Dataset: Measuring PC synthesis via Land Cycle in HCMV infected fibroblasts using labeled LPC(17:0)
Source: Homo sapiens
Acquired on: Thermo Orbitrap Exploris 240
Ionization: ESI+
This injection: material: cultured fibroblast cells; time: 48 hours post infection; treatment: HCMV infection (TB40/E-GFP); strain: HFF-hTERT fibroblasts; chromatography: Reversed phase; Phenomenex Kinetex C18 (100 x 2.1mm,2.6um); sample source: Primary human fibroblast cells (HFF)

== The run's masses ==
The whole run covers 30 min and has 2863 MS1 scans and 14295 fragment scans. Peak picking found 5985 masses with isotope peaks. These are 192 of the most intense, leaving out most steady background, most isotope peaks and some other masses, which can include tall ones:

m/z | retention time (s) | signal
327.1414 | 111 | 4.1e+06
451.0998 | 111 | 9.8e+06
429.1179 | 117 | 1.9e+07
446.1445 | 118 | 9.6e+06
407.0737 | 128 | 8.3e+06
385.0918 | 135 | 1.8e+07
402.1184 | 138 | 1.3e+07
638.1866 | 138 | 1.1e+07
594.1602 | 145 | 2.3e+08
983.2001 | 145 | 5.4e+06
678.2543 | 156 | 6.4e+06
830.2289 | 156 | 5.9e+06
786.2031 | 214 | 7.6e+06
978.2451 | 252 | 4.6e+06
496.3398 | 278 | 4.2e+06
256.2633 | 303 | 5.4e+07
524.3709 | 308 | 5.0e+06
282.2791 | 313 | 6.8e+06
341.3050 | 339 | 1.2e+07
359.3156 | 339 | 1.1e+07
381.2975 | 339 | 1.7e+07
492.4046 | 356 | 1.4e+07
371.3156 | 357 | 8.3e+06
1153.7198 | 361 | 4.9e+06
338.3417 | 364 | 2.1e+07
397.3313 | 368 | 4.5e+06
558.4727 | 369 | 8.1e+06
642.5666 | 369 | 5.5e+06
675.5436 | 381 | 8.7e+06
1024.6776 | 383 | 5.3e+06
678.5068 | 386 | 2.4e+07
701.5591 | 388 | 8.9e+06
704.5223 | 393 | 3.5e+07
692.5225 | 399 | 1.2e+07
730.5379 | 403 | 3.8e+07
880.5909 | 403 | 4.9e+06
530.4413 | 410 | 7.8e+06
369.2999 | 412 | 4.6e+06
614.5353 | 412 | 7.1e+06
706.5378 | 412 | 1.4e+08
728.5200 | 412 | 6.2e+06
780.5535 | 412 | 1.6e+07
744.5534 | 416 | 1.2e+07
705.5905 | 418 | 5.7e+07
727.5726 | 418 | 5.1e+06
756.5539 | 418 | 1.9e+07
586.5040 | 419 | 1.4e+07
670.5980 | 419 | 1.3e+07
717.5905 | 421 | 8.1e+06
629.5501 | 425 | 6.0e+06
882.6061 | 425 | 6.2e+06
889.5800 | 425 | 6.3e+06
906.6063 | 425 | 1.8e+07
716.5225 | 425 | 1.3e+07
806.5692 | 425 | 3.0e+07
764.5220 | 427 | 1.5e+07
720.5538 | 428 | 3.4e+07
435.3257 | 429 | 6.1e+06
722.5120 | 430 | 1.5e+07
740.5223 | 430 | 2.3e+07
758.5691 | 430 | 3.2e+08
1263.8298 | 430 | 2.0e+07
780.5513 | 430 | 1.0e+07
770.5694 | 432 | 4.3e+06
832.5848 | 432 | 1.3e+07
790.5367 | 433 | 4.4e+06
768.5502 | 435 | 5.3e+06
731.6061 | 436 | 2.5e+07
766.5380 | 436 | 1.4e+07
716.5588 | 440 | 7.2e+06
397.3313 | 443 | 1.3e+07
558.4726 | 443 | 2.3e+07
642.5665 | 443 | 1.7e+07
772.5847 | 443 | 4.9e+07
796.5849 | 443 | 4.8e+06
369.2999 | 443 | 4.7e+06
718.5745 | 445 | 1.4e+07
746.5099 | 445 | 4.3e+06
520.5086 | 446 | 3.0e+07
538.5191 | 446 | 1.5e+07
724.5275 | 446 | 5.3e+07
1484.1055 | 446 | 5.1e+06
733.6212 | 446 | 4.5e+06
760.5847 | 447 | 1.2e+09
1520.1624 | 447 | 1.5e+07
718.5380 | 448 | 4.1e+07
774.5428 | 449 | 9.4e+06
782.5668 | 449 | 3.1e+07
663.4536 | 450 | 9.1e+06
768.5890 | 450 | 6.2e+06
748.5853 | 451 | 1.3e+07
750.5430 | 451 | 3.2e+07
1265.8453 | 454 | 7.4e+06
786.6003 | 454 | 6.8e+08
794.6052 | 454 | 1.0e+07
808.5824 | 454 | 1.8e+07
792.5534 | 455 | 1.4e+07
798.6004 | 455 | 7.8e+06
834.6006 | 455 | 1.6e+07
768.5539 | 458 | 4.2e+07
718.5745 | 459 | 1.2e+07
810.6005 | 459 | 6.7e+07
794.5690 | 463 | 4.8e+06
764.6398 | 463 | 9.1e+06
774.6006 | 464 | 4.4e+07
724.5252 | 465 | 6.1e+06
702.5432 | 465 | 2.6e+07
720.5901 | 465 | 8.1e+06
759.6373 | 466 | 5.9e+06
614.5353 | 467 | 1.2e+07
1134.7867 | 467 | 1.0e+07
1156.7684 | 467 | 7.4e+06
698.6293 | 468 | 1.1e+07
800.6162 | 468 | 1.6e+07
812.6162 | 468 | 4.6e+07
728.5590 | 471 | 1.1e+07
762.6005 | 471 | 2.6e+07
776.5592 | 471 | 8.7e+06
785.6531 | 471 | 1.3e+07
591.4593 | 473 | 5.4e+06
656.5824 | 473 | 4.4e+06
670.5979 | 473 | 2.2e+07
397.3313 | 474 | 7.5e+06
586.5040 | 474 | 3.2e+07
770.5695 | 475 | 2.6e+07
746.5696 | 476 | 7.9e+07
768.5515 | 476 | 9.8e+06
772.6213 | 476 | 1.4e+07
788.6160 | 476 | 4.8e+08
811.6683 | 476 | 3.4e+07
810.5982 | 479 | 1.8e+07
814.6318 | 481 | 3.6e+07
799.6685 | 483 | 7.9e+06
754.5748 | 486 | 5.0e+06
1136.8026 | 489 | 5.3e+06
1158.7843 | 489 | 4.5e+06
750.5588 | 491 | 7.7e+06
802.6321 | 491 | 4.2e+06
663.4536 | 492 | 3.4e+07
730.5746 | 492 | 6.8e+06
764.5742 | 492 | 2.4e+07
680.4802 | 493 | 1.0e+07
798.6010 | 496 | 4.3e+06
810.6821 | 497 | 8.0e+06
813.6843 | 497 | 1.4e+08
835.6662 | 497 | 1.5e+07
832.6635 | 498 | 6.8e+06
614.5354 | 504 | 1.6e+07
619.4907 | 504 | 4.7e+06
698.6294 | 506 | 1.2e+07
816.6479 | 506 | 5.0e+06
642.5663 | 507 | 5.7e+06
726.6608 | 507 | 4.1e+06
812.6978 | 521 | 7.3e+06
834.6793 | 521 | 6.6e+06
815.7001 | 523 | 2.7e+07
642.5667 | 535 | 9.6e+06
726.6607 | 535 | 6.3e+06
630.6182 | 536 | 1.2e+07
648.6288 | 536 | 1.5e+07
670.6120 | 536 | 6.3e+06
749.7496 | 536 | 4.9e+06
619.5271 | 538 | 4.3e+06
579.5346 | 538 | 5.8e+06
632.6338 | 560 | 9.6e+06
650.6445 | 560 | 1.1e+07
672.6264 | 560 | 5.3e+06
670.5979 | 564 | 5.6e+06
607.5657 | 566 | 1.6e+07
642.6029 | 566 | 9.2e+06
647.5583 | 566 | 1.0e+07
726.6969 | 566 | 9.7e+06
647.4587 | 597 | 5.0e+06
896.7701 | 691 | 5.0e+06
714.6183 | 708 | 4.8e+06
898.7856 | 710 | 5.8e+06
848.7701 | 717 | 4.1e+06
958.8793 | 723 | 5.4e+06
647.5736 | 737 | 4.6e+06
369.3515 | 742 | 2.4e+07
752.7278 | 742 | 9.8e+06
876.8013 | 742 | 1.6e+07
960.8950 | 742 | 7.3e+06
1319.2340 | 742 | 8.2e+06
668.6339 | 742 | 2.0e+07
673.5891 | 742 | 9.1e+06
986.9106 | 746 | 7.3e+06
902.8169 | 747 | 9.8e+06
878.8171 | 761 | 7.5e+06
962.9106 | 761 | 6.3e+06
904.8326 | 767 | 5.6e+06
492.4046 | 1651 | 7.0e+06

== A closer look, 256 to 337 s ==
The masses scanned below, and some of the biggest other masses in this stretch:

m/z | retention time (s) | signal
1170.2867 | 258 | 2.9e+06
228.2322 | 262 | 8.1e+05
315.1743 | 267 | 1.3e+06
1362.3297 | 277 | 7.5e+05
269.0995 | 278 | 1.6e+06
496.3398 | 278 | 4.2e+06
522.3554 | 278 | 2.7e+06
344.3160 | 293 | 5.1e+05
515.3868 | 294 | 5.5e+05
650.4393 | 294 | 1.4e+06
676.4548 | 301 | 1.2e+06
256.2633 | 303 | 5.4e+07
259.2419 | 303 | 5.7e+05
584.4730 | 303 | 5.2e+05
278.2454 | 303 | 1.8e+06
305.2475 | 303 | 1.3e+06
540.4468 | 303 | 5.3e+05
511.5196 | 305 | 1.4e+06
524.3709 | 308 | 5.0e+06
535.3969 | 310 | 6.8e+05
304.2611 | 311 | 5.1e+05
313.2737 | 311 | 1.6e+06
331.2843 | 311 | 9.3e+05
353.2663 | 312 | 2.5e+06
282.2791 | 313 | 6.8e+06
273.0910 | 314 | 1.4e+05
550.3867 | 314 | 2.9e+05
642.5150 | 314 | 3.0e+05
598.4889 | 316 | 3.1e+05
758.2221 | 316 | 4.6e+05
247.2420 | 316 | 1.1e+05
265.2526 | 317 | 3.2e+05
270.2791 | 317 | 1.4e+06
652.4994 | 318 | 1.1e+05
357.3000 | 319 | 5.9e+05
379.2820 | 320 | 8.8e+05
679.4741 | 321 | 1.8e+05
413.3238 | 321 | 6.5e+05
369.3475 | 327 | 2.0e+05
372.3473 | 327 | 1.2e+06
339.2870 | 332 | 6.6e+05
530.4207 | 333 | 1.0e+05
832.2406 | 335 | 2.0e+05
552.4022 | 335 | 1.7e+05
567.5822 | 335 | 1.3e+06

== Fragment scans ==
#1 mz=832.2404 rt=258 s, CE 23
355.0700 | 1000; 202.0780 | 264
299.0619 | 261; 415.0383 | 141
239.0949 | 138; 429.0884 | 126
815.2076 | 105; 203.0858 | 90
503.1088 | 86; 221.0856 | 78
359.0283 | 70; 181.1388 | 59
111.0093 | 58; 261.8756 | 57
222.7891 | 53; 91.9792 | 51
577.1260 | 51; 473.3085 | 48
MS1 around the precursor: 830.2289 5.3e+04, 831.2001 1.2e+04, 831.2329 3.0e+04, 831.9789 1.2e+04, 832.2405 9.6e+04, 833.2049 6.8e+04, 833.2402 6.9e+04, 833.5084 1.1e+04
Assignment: Likely siloxane background ion. Confidence 0.95.

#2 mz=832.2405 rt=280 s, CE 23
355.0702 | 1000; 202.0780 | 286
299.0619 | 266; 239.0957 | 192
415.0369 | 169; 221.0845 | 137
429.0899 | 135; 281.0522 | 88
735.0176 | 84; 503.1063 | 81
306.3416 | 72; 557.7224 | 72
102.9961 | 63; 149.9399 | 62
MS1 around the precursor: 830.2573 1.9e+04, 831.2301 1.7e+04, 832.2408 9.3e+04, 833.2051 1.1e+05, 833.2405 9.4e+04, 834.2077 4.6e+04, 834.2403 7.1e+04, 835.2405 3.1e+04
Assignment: Likely siloxane background ion. Confidence 0.95.

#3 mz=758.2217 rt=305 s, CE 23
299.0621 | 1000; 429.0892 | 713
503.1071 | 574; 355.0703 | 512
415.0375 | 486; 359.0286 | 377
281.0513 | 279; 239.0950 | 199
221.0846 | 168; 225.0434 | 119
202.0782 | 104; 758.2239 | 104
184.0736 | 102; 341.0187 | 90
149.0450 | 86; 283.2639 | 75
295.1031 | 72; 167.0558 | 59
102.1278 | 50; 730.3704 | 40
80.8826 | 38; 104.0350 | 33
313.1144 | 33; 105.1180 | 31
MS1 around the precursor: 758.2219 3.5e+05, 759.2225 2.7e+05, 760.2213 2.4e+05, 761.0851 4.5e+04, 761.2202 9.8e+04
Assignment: No annotation.

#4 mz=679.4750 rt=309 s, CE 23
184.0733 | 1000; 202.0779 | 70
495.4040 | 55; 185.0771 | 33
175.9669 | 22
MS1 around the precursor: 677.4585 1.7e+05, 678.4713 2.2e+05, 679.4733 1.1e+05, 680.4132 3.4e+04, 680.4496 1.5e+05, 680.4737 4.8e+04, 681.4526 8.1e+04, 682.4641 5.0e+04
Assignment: Ion formula probably C35H69NO9P+. The selected precursor is its M+1 isotope peak. Confidence 0.82.

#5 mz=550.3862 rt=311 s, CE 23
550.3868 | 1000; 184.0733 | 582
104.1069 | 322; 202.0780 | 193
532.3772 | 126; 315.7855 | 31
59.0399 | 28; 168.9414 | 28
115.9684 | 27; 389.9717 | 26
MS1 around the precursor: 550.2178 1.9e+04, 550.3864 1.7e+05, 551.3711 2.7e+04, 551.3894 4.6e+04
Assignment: LPC 20:1, C28H56NO7P, [M+H]+; lysophosphatidylcholine by its class-specific fragments.
Peak formulas, by exact mass: 104.1069 = C5H14NO+; 184.0733 = C5H15NO4P+; 532.3772 = C28H55NO6P+ loss of H2O; 550.3868 = C28H57NO7P+ precursor

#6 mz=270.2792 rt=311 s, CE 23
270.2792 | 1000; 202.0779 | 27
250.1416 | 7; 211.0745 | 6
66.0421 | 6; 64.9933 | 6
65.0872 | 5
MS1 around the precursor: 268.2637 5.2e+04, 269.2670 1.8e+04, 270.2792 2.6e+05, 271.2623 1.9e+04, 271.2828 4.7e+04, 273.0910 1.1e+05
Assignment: Ion formula probably C17H36NO+. A better scan would help confirm this.

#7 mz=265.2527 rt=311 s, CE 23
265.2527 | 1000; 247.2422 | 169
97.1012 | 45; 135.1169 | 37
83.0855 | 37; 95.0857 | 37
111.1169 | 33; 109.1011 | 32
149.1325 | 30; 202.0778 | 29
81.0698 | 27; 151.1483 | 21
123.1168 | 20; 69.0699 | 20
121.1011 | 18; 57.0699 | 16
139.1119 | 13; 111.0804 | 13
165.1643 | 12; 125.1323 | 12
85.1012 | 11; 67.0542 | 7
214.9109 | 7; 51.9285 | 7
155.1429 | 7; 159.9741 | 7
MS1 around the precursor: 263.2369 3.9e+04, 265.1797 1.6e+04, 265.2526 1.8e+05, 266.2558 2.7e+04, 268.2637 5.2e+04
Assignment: The ion is C18H33O+. Confidence 1.00. Likely class: Fatty Acyls.
Peak formulas, by exact mass: 57.0699 = C4H9+; 67.0542 = C5H7+ loss of C13H26O; 69.0699 = C5H9+ loss of C13H24O; 81.0698 = C6H9+ loss of C12H24O; 83.0855 = C6H11+ loss of C12H22O; 85.1012 = C6H13+ loss of C12H20O; 95.0857 = C7H11+ loss of C11H22O; 97.1012 = C7H13+ loss of C11H20O; 109.1011 = C8H13+ loss of C10H20O; 111.0804 = C7H11O+ loss of C11H22; 111.1169 = C8H15+ loss of C10H18O; 121.1011 = C9H13+ loss of C9H20O; 123.1168 = C9H15+ loss of C9H18O; 125.1323 = C9H17+ loss of C9H16O; 135.1169 = C10H15+ loss of C8H18O; 139.1119 = C9H15O+ loss of C9H18; 149.1325 = C11H17+ loss of C7H16O; 151.1483 = C11H19+ loss of C7H14O; 155.1429 = C10H19O+ loss of C8H14; 165.1643 = C12H21+ loss of C6H12O; 247.2422 = C18H31+ loss of H2O; 265.2527 = C18H33O+ precursor

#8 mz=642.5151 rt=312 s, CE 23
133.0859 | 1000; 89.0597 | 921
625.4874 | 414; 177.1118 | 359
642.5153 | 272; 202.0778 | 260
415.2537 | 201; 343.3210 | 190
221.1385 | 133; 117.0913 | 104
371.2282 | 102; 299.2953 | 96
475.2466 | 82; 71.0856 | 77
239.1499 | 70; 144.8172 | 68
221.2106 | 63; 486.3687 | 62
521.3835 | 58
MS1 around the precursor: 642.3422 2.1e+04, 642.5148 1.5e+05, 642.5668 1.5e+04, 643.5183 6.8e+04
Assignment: [M+NH4]+ of C33H68O10; a weak lead is CCCCCCCCCCCCCCCOCCOCCOCCOCCOCCOCCOCCOCCOCCO or something close to it. Confidence 0.50. Likely class: Organooxygen compounds.
Peak formulas, by exact mass: 71.0856 = C5H11+; 89.0597 = C4H9O2+; 117.0913 = C6H13O2+; 133.0859 = C6H13O3+; 177.1118 = C8H17O4+; 221.1385 = C10H21O5+; 299.2953 = C19H39O2+; 343.3210 = C21H43O3+; 371.2282 = C16H35O9+; 415.2537 = C18H39O10+; 625.4874 = C33H69O10+ loss of NH3; 642.5153 = C33H72NO10+ precursor

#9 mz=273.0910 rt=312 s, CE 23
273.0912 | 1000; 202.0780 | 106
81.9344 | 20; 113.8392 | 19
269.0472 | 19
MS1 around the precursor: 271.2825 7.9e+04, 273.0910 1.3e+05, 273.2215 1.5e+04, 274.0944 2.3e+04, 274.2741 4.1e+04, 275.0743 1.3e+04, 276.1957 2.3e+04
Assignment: Ion formula probably C19H13O2+. Confidence 0.81.
Peak formulas, by exact mass: 202.0780 = C16H10+•; 273.0912 = C19H13O2+ precursor

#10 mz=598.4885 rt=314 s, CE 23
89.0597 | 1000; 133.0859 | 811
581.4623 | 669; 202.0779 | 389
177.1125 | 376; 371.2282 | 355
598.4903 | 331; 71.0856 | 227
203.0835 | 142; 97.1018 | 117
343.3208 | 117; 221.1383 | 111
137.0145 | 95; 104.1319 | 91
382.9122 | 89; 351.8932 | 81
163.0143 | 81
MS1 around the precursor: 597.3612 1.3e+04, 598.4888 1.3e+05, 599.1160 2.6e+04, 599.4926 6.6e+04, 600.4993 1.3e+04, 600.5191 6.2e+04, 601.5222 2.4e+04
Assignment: Likely formula C31H64O9 ([M+NH4]+, ion C31H68NO9+). Confidence 0.95. Likely class: Organooxygen compounds.
Ranked candidates for C31H64O9 [M+NH4]+: 37% CCCCCCCCCCCCCCCOCCOCCOCCOCCOCCOCCOCCOCCO; 3% CC(C)CCCC(C)CCCC(C)CCOCCOCCOCCOCCOCCOCCOCCOCCO; 60% other
Peak formulas, by exact mass: 71.0856 = C5H11+; 97.1018 = C7H13+; 371.2282 = C16H35O9+; 581.4623 = C31H65O9+ loss of NH3; 598.4903 = C31H68NO9+ precursor

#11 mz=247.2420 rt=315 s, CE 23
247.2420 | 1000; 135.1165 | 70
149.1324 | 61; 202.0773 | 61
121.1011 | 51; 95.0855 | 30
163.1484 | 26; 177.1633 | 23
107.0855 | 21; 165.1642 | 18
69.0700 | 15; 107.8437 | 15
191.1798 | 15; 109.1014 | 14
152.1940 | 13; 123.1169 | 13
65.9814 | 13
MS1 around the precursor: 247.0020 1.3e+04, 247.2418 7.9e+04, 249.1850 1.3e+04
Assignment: Elutes with scan 7, whose fragments include this mass, so it may be a piece broken off in the ion source. Going by this scan only: The ion is C18H31+. Confidence 1.00.
Peak formulas, by exact mass: 69.0700 = C5H9+ loss of C13H22; 95.0855 = C7H11+ loss of C11H20; 107.0855 = C8H11+ loss of C10H20; 109.1014 = C8H13+ loss of C10H18; 121.1011 = C9H13+ loss of C9H18; 123.1169 = C9H15+ loss of C9H16; 135.1165 = C10H15+ loss of C8H16; 149.1324 = C11H17+ loss of C7H14; 163.1484 = C12H19+ loss of C6H12; 165.1642 = C12H21+ loss of C6H10; 177.1633 = C13H21+ loss of C5H10; 191.1798 = C14H23+ loss of C4H8; 247.2420 = C18H31+ precursor

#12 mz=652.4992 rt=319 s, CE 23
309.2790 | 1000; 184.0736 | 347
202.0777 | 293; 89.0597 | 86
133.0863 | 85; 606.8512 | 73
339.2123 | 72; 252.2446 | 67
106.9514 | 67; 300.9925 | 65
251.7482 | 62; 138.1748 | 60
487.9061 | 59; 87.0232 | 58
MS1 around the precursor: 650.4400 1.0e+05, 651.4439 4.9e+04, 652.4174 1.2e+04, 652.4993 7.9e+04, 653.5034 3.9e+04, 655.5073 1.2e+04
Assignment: No confident match or formula.

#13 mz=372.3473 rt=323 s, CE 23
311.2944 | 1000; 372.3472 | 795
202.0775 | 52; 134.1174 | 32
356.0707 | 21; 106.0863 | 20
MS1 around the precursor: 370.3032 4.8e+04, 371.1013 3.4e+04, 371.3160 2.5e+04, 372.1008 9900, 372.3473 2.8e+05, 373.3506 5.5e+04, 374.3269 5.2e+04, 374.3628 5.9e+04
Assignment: The ion is C22H46NO3+. Confidence 1.00. Likely class: Fatty Acyls.
Peak formulas, by exact mass: 311.2944 = C20H39O2+ loss of C2H7NO; 372.3472 = C22H46NO3+ precursor

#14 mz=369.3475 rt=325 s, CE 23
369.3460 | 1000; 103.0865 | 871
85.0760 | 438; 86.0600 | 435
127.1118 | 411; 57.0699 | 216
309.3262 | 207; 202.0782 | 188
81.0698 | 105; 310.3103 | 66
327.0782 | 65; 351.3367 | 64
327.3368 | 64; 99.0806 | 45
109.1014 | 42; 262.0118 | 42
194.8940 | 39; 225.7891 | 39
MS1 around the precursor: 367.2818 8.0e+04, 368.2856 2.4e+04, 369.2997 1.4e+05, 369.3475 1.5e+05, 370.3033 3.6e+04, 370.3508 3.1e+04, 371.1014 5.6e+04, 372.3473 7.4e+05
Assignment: Likely formula C22H44N2O2 ([M+H]+, ion C22H45N2O2+). Confidence 0.88.
Ranked candidates for C22H44N2O2 [M+H]+: 19% CCCCCCCCCCCCCCCCCC(=O)NCCNC(C)=O (in silico); 81% other
Peak formulas, by exact mass: 57.0699 = C4H9+; 81.0698 = C6H9+; 85.0760 = C4H9N2+; 86.0600 = C4H8NO+; 99.0806 = C6H11O+; 103.0865 = C4H11N2O+; 109.1014 = C8H13+; 127.1118 = C8H15O+; 309.3262 = C20H41N2+ loss of C2H4O2; 310.3103 = C20H40NO+ loss of C2H5NO; 327.3368 = C20H43N2O+ loss of C2H2O; 351.3367 = C22H43N2O+ loss of H2O; 369.3460 = C22H45N2O2+ precursor

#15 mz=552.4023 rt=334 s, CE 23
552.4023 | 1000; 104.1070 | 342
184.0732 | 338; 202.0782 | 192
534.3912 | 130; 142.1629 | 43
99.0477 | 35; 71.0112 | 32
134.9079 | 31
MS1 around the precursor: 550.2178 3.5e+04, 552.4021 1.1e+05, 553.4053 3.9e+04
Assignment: Lipid: LPC 20:0 (C28H58NO7P, [M+H]+). Branching and the place of the chain on the backbone are not determined.
Peak formulas, by exact mass: 104.1070 = C5H14NO+; 184.0732 = C5H15NO4P+; 534.3912 = C28H57NO6P+ loss of H2O; 552.4023 = C28H59NO7P+ precursor

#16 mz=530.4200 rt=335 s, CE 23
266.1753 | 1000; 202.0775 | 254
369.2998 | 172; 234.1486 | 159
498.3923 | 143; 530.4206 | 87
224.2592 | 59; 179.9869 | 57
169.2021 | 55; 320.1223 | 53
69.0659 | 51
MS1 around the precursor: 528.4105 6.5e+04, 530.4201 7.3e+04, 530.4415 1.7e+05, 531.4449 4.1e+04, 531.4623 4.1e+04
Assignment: Likely formula C33H55NO4 ([M+H]+, ion C33H56NO4+). Confidence 0.82. The spectrum may be mixed.
Peak formulas, by exact mass: 202.0775 = C16H10+•; 234.1486 = C14H20NO2+; 266.1753 = C15H24NO3+; 369.2998 = C22H41O4+ loss of C11H15N; 530.4206 = C33H56NO4+ precursor

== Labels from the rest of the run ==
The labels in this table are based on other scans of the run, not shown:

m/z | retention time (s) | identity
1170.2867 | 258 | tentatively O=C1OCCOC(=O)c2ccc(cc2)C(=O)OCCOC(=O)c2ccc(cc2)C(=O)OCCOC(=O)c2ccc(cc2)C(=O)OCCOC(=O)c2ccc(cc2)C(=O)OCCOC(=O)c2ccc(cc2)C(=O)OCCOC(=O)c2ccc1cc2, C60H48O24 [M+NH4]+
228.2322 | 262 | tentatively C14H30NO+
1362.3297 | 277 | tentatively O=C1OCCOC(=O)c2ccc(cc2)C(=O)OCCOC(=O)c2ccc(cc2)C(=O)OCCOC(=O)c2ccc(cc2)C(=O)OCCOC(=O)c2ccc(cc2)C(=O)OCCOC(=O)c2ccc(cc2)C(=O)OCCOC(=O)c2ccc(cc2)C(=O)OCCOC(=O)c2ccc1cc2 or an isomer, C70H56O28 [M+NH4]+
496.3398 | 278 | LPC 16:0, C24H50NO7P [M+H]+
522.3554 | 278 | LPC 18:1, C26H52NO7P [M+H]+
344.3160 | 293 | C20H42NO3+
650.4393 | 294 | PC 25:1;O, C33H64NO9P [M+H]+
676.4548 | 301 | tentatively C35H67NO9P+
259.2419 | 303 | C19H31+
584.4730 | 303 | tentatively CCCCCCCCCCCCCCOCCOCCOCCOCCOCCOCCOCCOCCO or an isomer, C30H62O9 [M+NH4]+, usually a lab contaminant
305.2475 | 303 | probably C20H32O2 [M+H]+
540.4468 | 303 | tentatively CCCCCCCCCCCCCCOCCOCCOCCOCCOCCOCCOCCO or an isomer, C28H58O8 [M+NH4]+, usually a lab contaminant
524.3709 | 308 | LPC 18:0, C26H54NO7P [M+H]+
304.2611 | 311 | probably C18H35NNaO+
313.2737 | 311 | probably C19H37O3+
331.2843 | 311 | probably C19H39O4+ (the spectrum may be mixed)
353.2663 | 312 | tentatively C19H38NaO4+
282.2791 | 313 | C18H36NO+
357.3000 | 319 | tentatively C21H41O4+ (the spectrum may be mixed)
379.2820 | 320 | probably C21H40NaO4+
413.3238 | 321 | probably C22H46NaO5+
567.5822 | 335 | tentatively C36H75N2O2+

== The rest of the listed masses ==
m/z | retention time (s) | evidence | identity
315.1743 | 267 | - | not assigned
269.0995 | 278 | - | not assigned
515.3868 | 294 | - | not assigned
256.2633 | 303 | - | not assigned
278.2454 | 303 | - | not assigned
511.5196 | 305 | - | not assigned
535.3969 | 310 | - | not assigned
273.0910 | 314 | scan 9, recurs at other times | tentatively C19H13O2+ (perhaps background, or a peak's tail)
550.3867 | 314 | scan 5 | LPC 20:1, C28H56NO7P [M+H]+
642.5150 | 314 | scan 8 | tentatively CCCCCCCCCCCCCCCOCCOCCOCCOCCOCCOCCOCCOCCOCCO or an isomer, C33H68O10 [M+NH4]+, usually a lab contaminant
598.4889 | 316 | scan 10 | probably C31H64O9 [M+NH4]+
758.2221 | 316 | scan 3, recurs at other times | not assigned (perhaps background, or a peak's tail)
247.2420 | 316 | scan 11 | C18H31+
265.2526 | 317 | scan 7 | C18H33O+
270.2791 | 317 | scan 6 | tentatively C17H36NO+
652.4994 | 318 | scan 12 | not assigned
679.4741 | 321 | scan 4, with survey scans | probably an isotope peak of 678.4708
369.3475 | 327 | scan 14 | probably C22H44N2O2 [M+H]+
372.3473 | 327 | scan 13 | C22H46NO3+
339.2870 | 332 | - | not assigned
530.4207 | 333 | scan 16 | probably C33H55NO4 [M+H]+ (the spectrum may be mixed)
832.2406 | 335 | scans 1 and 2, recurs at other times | probably a siloxane background ion (perhaps background, or a peak's tail)
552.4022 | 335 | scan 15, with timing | LPC 20:0, C28H58NO7P [M+H]+, though it may just be [M+Na]+ of the molecule that gives 530.4207 (C33H55NO4)